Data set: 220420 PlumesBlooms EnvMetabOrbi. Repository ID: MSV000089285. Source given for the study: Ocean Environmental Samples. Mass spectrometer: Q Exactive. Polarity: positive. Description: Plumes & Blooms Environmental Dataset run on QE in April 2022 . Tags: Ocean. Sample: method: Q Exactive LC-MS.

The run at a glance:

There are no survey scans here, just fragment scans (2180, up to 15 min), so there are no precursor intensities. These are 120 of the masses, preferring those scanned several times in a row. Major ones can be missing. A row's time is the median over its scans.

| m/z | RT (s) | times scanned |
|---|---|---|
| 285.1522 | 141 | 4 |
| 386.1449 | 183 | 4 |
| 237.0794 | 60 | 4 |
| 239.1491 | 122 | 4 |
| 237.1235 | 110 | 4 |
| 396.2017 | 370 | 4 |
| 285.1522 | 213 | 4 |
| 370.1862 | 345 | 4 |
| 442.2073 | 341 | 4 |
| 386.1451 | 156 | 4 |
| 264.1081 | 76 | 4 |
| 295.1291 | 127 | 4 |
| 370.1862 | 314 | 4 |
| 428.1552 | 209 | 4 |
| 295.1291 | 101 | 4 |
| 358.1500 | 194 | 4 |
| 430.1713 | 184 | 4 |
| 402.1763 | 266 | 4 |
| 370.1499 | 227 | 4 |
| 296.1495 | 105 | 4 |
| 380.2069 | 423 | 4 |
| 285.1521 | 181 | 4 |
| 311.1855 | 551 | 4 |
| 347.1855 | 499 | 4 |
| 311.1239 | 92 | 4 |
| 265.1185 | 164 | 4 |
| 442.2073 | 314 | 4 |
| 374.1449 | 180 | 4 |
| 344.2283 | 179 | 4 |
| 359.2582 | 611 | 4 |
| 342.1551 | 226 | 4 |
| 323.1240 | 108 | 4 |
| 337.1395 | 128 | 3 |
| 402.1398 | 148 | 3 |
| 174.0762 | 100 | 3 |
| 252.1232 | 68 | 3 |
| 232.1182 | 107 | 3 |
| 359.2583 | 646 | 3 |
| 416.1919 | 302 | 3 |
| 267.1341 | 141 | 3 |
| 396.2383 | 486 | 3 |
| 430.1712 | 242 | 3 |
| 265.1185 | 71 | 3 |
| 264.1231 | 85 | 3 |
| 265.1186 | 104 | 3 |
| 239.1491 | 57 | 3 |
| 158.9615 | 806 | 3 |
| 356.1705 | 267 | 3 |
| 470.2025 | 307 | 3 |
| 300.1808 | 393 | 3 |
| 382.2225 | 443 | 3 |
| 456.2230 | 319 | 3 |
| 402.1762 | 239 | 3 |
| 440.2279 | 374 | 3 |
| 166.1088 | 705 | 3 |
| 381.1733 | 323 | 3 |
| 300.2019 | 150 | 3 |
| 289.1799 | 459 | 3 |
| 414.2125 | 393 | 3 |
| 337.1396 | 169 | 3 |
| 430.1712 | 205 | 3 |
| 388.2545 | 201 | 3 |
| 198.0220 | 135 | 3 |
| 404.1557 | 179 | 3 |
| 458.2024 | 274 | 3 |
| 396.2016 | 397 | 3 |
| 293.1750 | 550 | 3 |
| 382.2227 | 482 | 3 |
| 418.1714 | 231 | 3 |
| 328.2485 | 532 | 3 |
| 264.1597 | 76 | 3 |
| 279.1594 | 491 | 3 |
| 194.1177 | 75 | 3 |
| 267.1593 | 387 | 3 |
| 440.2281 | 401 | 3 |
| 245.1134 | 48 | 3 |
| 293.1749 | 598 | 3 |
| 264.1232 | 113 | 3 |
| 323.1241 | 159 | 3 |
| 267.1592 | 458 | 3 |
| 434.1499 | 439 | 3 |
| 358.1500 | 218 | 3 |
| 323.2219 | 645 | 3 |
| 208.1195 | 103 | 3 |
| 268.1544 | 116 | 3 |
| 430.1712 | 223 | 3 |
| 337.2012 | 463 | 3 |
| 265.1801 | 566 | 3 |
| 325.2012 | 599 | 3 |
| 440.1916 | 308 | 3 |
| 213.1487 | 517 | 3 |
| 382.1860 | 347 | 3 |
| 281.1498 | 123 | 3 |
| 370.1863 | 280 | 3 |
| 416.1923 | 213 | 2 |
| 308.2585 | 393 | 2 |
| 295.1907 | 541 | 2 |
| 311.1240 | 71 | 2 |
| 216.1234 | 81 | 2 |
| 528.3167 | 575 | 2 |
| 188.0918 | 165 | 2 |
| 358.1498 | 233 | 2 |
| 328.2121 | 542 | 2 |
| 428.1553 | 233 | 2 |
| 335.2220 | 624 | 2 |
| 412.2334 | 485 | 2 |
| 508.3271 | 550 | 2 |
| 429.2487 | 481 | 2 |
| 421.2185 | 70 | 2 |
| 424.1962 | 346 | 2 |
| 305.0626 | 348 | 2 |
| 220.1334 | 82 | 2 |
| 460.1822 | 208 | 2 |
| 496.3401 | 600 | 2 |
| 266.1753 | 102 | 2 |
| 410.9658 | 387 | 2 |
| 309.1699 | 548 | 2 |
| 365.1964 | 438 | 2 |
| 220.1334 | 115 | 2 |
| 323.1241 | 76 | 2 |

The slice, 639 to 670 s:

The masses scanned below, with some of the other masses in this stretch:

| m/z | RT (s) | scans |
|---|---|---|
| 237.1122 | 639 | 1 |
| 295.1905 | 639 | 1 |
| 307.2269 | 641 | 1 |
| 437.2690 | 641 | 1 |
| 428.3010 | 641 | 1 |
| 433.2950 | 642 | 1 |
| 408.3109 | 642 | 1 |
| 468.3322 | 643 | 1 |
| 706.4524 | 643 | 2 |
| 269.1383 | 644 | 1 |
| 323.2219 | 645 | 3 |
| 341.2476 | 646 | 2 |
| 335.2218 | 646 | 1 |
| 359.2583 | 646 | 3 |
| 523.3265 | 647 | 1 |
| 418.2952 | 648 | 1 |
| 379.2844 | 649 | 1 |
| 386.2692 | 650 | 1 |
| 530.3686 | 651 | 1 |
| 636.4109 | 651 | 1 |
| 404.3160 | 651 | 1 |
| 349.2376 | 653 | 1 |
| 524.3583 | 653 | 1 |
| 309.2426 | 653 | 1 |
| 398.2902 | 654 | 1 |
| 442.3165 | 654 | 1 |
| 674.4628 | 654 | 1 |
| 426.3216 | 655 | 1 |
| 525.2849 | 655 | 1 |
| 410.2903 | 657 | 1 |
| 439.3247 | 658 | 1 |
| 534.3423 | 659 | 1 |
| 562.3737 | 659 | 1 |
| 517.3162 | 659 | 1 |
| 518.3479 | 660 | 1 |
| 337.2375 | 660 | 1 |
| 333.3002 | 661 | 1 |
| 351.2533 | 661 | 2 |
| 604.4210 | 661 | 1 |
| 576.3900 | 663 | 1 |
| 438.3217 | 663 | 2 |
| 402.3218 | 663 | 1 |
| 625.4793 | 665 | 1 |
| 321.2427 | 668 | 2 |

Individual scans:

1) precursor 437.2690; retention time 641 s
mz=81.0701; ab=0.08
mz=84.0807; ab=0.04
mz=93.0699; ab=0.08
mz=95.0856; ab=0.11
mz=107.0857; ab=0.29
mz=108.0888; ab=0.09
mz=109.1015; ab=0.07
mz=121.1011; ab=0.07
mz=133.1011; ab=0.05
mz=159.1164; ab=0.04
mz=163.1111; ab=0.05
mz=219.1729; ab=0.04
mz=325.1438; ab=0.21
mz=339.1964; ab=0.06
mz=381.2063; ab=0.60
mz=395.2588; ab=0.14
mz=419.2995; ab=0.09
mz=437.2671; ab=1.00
Ion formula C28H37O4+; adduct and structure open. Confidence 0.90.
Fragment ions: m/z 81.0701 C6H9+; m/z 93.0699 C7H9+; m/z 95.0856 C7H11+; m/z 107.0857 C8H11+; m/z 109.1015 C8H13+; m/z 121.1011 C9H13+; m/z 159.1164 C12H15+; m/z 163.1111 C11H15O+; m/z 325.1438 C20H21O4+; m/z 339.1964 C22H27O3+ (loss of C6H10O); m/z 381.2063 C24H29O4+ (loss of C4H8); m/z 395.2588 C26H35O3+ (loss of C2H2O); m/z 437.2671 C28H37O4+ (precursor)

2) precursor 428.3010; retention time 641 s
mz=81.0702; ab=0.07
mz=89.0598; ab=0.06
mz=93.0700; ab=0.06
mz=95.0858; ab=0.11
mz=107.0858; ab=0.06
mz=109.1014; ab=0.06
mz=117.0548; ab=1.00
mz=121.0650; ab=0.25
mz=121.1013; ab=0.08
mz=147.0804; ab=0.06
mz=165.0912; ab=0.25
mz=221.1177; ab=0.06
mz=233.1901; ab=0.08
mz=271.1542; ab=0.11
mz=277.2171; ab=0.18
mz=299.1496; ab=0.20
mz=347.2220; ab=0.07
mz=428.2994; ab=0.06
Ion formula C23H42NO6+; adduct and structure open. Confidence 1.00.
Fragment ions: m/z 81.0702 C6H9+; m/z 93.0700 C7H9+; m/z 95.0858 C7H11+; m/z 107.0858 C8H11+; m/z 109.1014 C8H13+; m/z 117.0548 C5H9O3+; m/z 121.0650 C8H9O+; m/z 121.1013 C9H13+; m/z 147.0804 C10H11O+; m/z 165.0912 C10H13O2+; m/z 221.1177 C13H17O3+; m/z 233.1901 C16H25O+; m/z 271.1542 C14H23O5+; m/z 277.2171 C18H29O2+; m/z 299.1496 C15H23O6+; m/z 347.2220 C21H31O4+; m/z 428.2994 C23H42NO6+ (precursor)

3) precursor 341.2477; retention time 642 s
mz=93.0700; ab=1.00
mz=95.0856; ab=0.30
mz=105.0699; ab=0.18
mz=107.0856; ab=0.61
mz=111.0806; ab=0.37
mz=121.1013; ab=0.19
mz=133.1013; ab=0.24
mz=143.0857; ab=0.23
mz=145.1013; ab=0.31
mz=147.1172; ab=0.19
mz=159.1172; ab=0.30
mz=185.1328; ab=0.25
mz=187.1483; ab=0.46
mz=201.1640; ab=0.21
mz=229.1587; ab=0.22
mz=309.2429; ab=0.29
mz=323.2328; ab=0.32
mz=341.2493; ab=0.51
Ion formula C23H33O2+; adduct and structure open. Confidence 1.00.
Fragment ions: m/z 93.0700 C7H9+; m/z 95.0856 C7H11+; m/z 105.0699 C8H9+; m/z 107.0856 C8H11+; m/z 111.0806 C7H11O+; m/z 121.1013 C9H13+; m/z 143.0857 C11H11+; m/z 147.1172 C11H15+; m/z 159.1172 C12H15+; m/z 185.1328 C14H17+; m/z 187.1483 C14H19+; m/z 201.1640 C15H21+; m/z 229.1587 C16H21O+; m/z 341.2493 C23H33O2+ (precursor)

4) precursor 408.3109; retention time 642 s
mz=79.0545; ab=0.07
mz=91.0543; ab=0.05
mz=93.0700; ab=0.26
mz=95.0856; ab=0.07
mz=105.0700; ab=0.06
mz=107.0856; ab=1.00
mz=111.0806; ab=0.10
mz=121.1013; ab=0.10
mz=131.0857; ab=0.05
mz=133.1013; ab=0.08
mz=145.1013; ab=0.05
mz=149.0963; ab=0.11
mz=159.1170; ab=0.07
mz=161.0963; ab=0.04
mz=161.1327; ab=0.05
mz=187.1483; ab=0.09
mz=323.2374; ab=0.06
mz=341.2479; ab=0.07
Ion formula C24H42NO4+; adduct and structure open. Confidence 1.00.
Fragment ions: m/z 79.0545 C6H7+; m/z 91.0543 C7H7+; m/z 93.0700 C7H9+; m/z 95.0856 C7H11+; m/z 105.0700 C8H9+; m/z 107.0856 C8H11+; m/z 111.0806 C7H11O+; m/z 121.1013 C9H13+; m/z 131.0857 C10H11+; m/z 149.0963 C10H13O+; m/z 159.1170 C12H15+; m/z 161.0963 C11H13O+; m/z 161.1327 C12H17+; m/z 187.1483 C14H19+; m/z 323.2374 C23H31O+; m/z 341.2479 C23H33O2+

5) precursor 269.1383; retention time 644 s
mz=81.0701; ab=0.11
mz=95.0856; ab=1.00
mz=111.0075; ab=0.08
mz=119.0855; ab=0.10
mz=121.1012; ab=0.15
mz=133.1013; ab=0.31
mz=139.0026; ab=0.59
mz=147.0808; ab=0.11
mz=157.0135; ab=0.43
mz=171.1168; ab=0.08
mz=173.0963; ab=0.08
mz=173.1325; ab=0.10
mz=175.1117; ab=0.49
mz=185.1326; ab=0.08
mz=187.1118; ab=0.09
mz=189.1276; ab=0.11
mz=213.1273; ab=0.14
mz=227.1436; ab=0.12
Tentative composition C14H21O5+. Confidence 0.64.
Fragment ions: m/z 81.0701 C6H9+; m/z 95.0856 C7H11+; m/z 111.0075 C5H3O3+; m/z 119.0855 C9H11+; m/z 121.1012 C9H13+; m/z 147.0808 C10H11O+; m/z 157.0135 C6H5O5+; m/z 171.1168 C13H15+; m/z 173.0963 C12H13O+; m/z 173.1325 C13H17+ (loss of CH4O5); m/z 175.1117 C12H15O+ (loss of C2H6O4); m/z 187.1118 C13H15O+; m/z 189.1276 C13H17O+ (loss of CH4O4)

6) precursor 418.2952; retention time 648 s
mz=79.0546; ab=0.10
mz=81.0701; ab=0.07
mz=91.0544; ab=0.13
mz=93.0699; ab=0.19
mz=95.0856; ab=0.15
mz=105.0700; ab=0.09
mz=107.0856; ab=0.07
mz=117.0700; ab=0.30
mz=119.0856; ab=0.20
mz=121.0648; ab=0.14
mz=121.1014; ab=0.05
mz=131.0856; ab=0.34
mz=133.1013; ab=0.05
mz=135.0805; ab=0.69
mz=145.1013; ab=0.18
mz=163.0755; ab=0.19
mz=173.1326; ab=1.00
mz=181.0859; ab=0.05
Likely formula C25H36O4 ([M+NH4]+, ion C25H40NO4+). Confidence 0.85.
Fragment ions: m/z 79.0546 C6H7+; m/z 81.0701 C6H9+; m/z 91.0544 C7H7+; m/z 93.0699 C7H9+; m/z 95.0856 C7H11+; m/z 105.0700 C8H9+; m/z 107.0856 C8H11+; m/z 117.0700 C9H9+; m/z 119.0856 C9H11+; m/z 121.0648 C8H9O+; m/z 121.1014 C9H13+; m/z 131.0856 C10H11+; m/z 135.0805 C9H11O+; m/z 163.0755 C10H11O2+; m/z 173.1326 C13H17+; m/z 181.0859 C10H13O3+

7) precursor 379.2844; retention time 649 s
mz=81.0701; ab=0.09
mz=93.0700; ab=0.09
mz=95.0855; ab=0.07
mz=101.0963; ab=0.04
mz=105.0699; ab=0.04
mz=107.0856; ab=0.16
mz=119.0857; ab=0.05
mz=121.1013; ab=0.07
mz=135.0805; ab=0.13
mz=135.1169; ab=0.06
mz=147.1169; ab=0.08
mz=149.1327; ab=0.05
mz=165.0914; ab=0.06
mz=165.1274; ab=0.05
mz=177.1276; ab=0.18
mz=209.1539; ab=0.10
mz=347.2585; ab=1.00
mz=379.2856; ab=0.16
Ion formula C23H39O4+; adduct and structure open. Confidence 0.99.
Fragment ions: m/z 81.0701 C6H9+; m/z 93.0700 C7H9+; m/z 95.0855 C7H11+; m/z 101.0963 C6H13O+; m/z 105.0699 C8H9+; m/z 107.0856 C8H11+; m/z 119.0857 C9H11+; m/z 121.1013 C9H13+; m/z 135.0805 C9H11O+; m/z 135.1169 C10H15+; m/z 147.1169 C11H15+; m/z 149.1327 C11H17+; m/z 165.0914 C10H13O2+; m/z 165.1274 C11H17O+; m/z 177.1276 C12H17O+; m/z 209.1539 C13H21O2+; m/z 347.2585 C22H35O3+ (loss of CH4O); m/z 379.2856 C23H39O4+ (precursor)

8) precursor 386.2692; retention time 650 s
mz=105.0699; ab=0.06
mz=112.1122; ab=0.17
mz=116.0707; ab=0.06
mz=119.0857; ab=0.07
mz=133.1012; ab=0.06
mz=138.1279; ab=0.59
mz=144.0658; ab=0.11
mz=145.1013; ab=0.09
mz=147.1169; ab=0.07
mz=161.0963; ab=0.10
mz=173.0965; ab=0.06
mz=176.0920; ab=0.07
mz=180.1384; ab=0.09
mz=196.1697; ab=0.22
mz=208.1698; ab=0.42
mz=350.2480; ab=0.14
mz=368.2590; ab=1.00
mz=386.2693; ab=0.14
Ion formula C24H36NO3+; adduct and structure open. Confidence 1.00.
Fragment ions: m/z 105.0699 C8H9+; m/z 112.1122 C7H14N+; m/z 116.0707 C5H10NO2+; m/z 119.0857 C9H11+; m/z 138.1279 C9H16N+; m/z 144.0658 C6H10NO3+; m/z 147.1169 C11H15+; m/z 161.0963 C11H13O+; m/z 173.0965 C12H13O+; m/z 180.1384 C11H18NO+; m/z 196.1697 C12H22NO+; m/z 208.1698 C13H22NO+; m/z 350.2480 C24H32NO+ (loss of 2 H2O); m/z 368.2590 C24H34NO2+ (loss of H2O); m/z 386.2693 C24H36NO3+ (precursor)

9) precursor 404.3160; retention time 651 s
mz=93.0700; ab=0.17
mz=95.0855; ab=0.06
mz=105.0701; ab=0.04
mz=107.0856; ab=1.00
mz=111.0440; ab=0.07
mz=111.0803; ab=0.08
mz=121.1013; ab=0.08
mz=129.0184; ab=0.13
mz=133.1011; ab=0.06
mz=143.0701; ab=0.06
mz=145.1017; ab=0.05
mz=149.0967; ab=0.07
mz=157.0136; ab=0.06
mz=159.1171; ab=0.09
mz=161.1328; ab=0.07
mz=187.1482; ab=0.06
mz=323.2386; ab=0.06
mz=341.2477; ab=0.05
Ion formula C25H42NO3+; adduct and structure open. Confidence 0.92.
Fragment ions: m/z 93.0700 C7H9+; m/z 95.0855 C7H11+; m/z 105.0701 C8H9+; m/z 107.0856 C8H11+; m/z 111.0440 C6H7O2+; m/z 111.0803 C7H11O+; m/z 121.1013 C9H13+; m/z 143.0701 C7H11O3+; m/z 149.0967 C10H13O+; m/z 159.1171 C12H15+; m/z 161.1328 C12H17+; m/z 187.1482 C14H19+; m/z 341.2477 C23H33O2+

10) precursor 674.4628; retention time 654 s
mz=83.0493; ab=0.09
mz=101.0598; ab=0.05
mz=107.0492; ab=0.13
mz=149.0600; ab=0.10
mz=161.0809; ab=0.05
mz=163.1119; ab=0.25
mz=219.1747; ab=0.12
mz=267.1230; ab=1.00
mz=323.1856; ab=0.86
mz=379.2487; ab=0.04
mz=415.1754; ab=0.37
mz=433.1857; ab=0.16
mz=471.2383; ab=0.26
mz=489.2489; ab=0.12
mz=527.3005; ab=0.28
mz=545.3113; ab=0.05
[M+NH4]+ of C39H60O8, probably CC(C)(C)c1cc(CCC(=O)OCC(CO)(CO)COC(=O)CCc2cc(C(C)(C)C)c(O)c(C(C)(C)C)c2)cc(C(C)(C)C)c1O. Confidence 0.77. Likely class: Benzene and substituted derivatives.
Structure candidates for C39H60O8 [M+NH4]+, most likely first: 0.77 CC(C)(C)c1cc(CCC(=O)OCC(CO)(CO)COC(=O)CCc2cc(C(C)(C)C)c(O)c(C(C)(C)C)c2)cc(C(C)(C)C)c1O; 0.23 other
Fragment ions: m/z 83.0493 C5H7O+; m/z 101.0598 C5H9O2+; m/z 107.0492 C7H7O+ hydroxybenzyl; m/z 149.0600 C9H9O2+; m/z 161.0809 C7H13O4+; m/z 163.1119 C11H15O+; m/z 219.1747 C15H23O+ (*Cc1cc(C(C)(C)C)c(O)c(C(C)(C)C)c1); m/z 267.1230 C14H19O5+; m/z 323.1856 C18H27O5+; m/z 379.2487 C22H35O5+; m/z 433.1857 C23H29O8+; m/z 489.2489 C27H37O8+; m/z 545.3113 C31H45O8+

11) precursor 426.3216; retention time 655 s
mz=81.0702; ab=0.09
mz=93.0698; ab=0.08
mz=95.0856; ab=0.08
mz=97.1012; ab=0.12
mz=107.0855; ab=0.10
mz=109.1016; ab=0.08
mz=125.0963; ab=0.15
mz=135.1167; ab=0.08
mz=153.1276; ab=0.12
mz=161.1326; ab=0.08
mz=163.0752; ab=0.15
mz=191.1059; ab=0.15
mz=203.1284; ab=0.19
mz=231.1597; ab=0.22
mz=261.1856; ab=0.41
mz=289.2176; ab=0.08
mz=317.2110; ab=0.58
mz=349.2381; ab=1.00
Tentative composition C24H44NO5+. Confidence 0.65.
Fragment ions: m/z 81.0702 C6H9+; m/z 93.0698 C7H9+; m/z 95.0856 C7H11+; m/z 97.1012 C7H13+; m/z 107.0855 C8H11+; m/z 109.1016 C8H13+; m/z 125.0963 C8H13O+; m/z 135.1167 C10H15+; m/z 153.1276 C10H17O+; m/z 161.1326 C12H17+; m/z 163.0752 C10H11O2+; m/z 191.1059 C12H15O2+; m/z 203.1284 C10H19O4+; m/z 231.1597 C12H23O4+; m/z 349.2381 C21H33O4+

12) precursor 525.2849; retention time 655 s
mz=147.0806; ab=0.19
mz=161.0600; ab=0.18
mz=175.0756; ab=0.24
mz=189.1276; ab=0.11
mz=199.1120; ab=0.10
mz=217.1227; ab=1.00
Best formula C31H40O7 as [M+H]+; not identified further.
Fragment ions: m/z 147.0806 C10H11O+; m/z 161.0600 C10H9O2+; m/z 175.0756 C11H11O2+; m/z 189.1276 C13H17O+; m/z 199.1120 C14H15O+; m/z 217.1227 C14H17O2+

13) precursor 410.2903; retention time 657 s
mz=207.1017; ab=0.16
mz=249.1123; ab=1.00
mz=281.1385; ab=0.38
Tentative composition C23H40NO5+. This scan alone may not settle the call. Much of the strong signal is not assigned to this ion.

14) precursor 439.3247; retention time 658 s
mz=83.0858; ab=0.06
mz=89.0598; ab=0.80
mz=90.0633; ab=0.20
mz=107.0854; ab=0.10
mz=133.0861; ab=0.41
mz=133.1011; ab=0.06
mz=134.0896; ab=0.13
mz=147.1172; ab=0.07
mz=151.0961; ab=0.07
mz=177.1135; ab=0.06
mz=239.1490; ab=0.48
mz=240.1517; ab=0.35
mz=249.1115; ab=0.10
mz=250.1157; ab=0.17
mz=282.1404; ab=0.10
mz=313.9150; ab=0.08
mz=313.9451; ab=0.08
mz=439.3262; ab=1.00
Small ions: 147.1172 C11H15+, 107.0854 C8H11+, 89.0598 C4H9O2+, 83.0858 C6H11+. Possible markers: 89.0598 (polyethylene glycol unit).

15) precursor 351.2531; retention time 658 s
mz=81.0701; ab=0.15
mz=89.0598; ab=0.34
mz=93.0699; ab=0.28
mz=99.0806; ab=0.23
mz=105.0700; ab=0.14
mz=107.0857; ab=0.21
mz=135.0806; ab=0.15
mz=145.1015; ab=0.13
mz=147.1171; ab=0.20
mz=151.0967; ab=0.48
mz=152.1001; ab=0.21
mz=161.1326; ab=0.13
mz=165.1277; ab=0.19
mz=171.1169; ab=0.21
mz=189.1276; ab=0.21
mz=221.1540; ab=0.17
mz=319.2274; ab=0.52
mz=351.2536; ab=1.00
Likely formula C21H34O4 ([M+H]+, ion C21H35O4+). Confidence 0.93.
Fragment ions: m/z 81.0701 C6H9+; m/z 93.0699 C7H9+; m/z 99.0806 C6H11O+; m/z 105.0700 C8H9+; m/z 107.0857 C8H11+; m/z 135.0806 C9H11O+; m/z 147.1171 C11H15+; m/z 151.0967 C6H15O4+; m/z 161.1326 C12H17+; m/z 165.1277 C11H17O+; m/z 171.1169 C13H15+; m/z 189.1276 C13H17O+; m/z 221.1540 C14H21O2+; m/z 319.2274 C20H31O3+ (loss of CH4O); m/z 351.2536 C21H35O4+ (precursor)

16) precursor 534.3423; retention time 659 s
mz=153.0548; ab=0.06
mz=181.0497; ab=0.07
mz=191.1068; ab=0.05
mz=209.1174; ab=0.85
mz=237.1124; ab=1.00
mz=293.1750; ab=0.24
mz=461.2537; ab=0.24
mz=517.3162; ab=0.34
Likely formula C30H44O7 ([M+NH4]+, ion C30H48NO7+). Confidence 0.93.
Fragment ions: m/z 153.0548 C8H9O3+; m/z 181.0497 C9H9O4+; m/z 191.1068 C12H15O2+; m/z 209.1174 C12H17O3+; m/z 237.1124 C13H17O4+; m/z 293.1750 C17H25O4+; m/z 461.2537 C26H37O7+ (loss of C4H11N); m/z 517.3162 C30H45O7+ (loss of NH3)

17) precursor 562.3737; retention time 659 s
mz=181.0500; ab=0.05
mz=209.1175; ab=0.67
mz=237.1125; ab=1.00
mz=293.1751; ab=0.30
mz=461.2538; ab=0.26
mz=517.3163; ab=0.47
Neutral losses: C2H7N to 517.3163. Formula candidates: C32H52NO7+ 0.81. If C32H52NO7+: assigned ions: 517.3163 C30H45O7+, 461.2538 C26H37O7+, 293.1751 C17H25O4+, 237.1125 C13H17O4+, 209.1175 C12H17O3+, 181.0500 C9H9O4+.

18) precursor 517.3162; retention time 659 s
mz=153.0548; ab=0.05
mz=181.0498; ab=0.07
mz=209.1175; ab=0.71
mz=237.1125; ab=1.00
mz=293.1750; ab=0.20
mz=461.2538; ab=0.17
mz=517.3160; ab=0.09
Appears at about the same time as scan 16, and the two masses fit one molecule, C30H44O7, as [M+NH4]+ there and [M+H]+ here. The ion is then C30H45O7+.
Fragment ions: m/z 153.0548 C8H9O3+; m/z 181.0498 C9H9O4+; m/z 209.1175 C12H17O3+; m/z 237.1125 C13H17O4+; m/z 293.1750 C17H25O4+; m/z 461.2538 C26H37O7+ (loss of C4H8); m/z 517.3160 C30H45O7+ (precursor)

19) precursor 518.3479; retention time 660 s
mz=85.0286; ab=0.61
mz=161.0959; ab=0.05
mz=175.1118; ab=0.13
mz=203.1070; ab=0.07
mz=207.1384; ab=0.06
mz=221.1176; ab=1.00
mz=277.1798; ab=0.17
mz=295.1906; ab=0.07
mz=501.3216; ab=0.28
Likely formula C30H44O6 ([M+NH4]+, ion C30H48NO6+). Confidence 0.84.
Fragment ions: m/z 85.0286 C4H5O2+; m/z 161.0959 C11H13O+; m/z 175.1118 C12H15O+; m/z 203.1070 C13H15O2+; m/z 207.1384 C13H19O2+; m/z 221.1176 C13H17O3+; m/z 277.1798 C17H25O3+; m/z 295.1906 C17H27O4+; m/z 501.3216 C30H45O6+ (loss of NH3)

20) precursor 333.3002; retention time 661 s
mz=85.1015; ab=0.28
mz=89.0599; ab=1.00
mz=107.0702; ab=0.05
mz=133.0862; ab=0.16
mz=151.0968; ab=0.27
Tentatively 2-[2-(2-tridecoxyethoxy)ethoxy]ethanol, CCCCCCCCCCCCCOCCOCCOCCO or a related isomer (C19H40O4, [M+H]+). Confidence 0.60.
Fragment ions: m/z 85.1015 C6H13+; m/z 107.0702 C4H11O3+; m/z 151.0968 C6H15O4+

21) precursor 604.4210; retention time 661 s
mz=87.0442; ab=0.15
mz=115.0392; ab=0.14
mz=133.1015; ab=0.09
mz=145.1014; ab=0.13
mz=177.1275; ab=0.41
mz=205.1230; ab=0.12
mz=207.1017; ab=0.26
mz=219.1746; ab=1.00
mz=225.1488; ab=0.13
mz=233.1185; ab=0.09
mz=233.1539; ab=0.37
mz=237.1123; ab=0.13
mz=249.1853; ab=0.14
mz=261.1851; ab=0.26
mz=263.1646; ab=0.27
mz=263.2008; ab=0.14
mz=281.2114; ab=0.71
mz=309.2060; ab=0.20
Likely formula C35H54O7 ([M+NH4]+, ion C35H58NO7+). Confidence 0.85.
Fragment ions: m/z 87.0442 C4H7O2+; m/z 115.0392 C5H7O3+; m/z 177.1275 C12H17O+; m/z 205.1230 C13H17O2+; m/z 207.1017 C12H15O3+; m/z 219.1746 C15H23O+; m/z 225.1488 C13H21O3+; m/z 233.1539 C15H21O2+; m/z 237.1123 C13H17O4+; m/z 249.1853 C16H25O2+; m/z 261.1851 C17H25O2+; m/z 263.1646 C16H23O3+; m/z 263.2008 C17H27O2+; m/z 281.2114 C17H29O3+; m/z 309.2060 C18H29O4+

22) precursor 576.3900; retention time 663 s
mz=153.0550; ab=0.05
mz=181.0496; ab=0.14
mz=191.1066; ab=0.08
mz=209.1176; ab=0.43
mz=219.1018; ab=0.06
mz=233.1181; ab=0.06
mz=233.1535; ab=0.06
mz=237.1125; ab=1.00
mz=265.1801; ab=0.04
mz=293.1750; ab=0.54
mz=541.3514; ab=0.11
Likely formula C33H50O7 ([M+NH4]+, ion C33H54NO7+). Confidence 0.79.
Fragment ions: m/z 153.0550 C8H9O3+; m/z 181.0496 C9H9O4+; m/z 191.1066 C12H15O2+; m/z 209.1176 C12H17O3+; m/z 219.1018 C13H15O3+; m/z 233.1181 C14H17O3+; m/z 233.1535 C15H21O2+; m/z 237.1125 C13H17O4+; m/z 265.1801 C16H25O3+; m/z 293.1750 C17H25O4+; m/z 541.3514 C33H49O6+ (loss of H2O + NH3)

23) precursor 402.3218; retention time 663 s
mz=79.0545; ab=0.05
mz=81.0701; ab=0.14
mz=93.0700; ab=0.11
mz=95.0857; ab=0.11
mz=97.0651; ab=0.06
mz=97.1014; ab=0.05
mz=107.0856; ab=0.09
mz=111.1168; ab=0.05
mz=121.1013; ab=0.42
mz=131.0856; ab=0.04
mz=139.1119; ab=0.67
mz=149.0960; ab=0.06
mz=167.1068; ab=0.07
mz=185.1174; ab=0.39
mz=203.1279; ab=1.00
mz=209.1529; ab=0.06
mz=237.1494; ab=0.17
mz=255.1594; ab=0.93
Likely formula C22H40O5 ([M+NH4]+, ion C22H44NO5+). Confidence 0.98. Likely class: Fatty Acyls.
Fragment ions: m/z 79.0545 C6H7+; m/z 81.0701 C6H9+; m/z 93.0700 C7H9+; m/z 95.0857 C7H11+; m/z 97.0651 C6H9O+; m/z 97.1014 C7H13+; m/z 107.0856 C8H11+; m/z 111.1168 C8H15+; m/z 121.1013 C9H13+; m/z 131.0856 C10H11+; m/z 139.1119 C9H15O+; m/z 149.0960 C10H13O+; m/z 167.1068 C10H15O2+; m/z 185.1174 C10H17O3+; m/z 203.1279 C10H19O4+; m/z 209.1529 C13H21O2+

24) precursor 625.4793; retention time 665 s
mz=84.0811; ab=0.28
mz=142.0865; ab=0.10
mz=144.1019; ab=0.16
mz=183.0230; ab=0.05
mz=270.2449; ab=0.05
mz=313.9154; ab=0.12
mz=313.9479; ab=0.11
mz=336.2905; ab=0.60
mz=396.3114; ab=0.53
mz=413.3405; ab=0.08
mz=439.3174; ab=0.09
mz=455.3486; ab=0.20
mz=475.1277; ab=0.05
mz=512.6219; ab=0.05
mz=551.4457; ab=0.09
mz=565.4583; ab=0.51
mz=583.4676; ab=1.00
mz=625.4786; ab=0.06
Neutral losses: C2H4O2 to 565.4583. Formula candidates: C35H65N2O7+ 0.77. If C35H65N2O7+: assigned product ions: 583.4676 C33H63N2O6+, 565.4583 C33H61N2O5+, 455.3486 C25H47N2O5+, 439.3174 C24H43N2O5+, 396.3114 C23H42NO4+, 336.2905 C21H38NO2+, 144.1019 C7H14NO2+, 142.0865 C7H12NO2+, 84.0811 C5H10N+.

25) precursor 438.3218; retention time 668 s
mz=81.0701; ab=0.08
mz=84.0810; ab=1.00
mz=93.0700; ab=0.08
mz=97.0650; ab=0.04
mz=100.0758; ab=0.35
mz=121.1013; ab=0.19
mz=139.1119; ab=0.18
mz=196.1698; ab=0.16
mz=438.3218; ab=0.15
Level 4: C25H44NO5+.
Fragment ions: m/z 81.0701 C6H9+; m/z 93.0700 C7H9+; m/z 97.0650 C6H9O+; m/z 121.1013 C9H13+; m/z 139.1119 C9H15O+; m/z 196.1698 C12H22NO+; m/z 438.3218 C25H44NO5+ (precursor)

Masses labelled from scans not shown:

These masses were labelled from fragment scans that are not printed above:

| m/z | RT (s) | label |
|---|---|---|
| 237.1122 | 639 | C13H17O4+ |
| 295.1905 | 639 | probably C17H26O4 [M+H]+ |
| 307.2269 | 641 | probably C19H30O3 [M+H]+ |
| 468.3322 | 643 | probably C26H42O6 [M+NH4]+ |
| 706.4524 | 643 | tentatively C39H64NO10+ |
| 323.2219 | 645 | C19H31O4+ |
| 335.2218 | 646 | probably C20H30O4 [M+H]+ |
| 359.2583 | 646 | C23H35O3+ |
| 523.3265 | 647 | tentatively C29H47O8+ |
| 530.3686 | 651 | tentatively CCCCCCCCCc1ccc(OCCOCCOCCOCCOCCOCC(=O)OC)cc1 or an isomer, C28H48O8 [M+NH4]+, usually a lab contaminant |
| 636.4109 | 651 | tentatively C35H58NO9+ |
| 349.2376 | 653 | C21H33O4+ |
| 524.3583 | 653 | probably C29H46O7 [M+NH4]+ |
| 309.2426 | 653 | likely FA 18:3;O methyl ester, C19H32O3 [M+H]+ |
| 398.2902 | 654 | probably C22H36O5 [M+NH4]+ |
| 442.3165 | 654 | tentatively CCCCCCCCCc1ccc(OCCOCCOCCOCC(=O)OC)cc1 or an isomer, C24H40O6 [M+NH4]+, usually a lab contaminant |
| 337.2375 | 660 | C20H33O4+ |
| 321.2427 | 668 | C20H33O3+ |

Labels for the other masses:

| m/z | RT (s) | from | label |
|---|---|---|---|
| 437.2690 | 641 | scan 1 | C28H37O4+ |
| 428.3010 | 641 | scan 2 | C23H42NO6+ |
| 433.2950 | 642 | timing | probably [M+H-H2O]+ of the molecule that gives 468.3322 (C26H42O6) |
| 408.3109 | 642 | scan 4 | C24H42NO4+ |
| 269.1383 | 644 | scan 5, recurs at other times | tentatively C14H21O5+ (perhaps background, or a peak's tail) |
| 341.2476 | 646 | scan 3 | C23H33O2+ |
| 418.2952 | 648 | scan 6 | probably C25H36O4 [M+NH4]+ |
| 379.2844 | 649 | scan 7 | C23H39O4+ |
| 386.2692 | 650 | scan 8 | C24H36NO3+ |
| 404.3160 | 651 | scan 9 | C25H42NO3+ |
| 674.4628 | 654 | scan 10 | likely CC(C)(C)c1cc(CCC(=O)OCC(CO)(CO)COC(=O)CCc2cc(C(C)(C)C)c(O)c(C(C)(C)C)c2)cc(C(C)(C)C)c1O, C39H60O8 [M+NH4]+, usually a lab contaminant |
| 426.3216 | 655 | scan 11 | tentatively C24H44NO5+ |
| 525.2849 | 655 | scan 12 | probably C31H40O7 [M+H]+ |
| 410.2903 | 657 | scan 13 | tentatively C23H40NO5+ (the spectrum may be mixed) |
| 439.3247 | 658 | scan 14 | unassigned |
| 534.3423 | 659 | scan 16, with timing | probably [M+NH4]+ of the molecule that gives 517.3162 (C30H44O7) |
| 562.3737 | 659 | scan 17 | unassigned |
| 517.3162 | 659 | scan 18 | probably C30H44O7 [M+H]+ |
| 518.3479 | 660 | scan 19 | probably C30H44O6 [M+NH4]+ |
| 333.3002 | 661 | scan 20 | tentatively 2-[2-(2-tridecoxyethoxy)ethoxy]ethanol or an isomer, C19H40O4 [M+H]+, usually a lab contaminant |
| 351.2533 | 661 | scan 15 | probably C21H34O4 [M+H]+ |
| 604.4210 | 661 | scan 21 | probably C35H54O7 [M+NH4]+ |
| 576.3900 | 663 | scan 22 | probably C33H50O7 [M+NH4]+ |
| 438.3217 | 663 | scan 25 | C25H44NO5+ |
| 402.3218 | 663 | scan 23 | probably C22H40O5 [M+NH4]+ |
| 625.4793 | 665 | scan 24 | unassigned |

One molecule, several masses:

- At 643 s, 2 masses probably come from one molecule, C26H42O6: 468.3322 [M+NH4]+ and 433.2950 [M+H-H2O]+.
- At 659 s, 2 masses probably come from one molecule, C30H44O7: 517.3162 [M+H]+ and 534.3423 [M+NH4]+.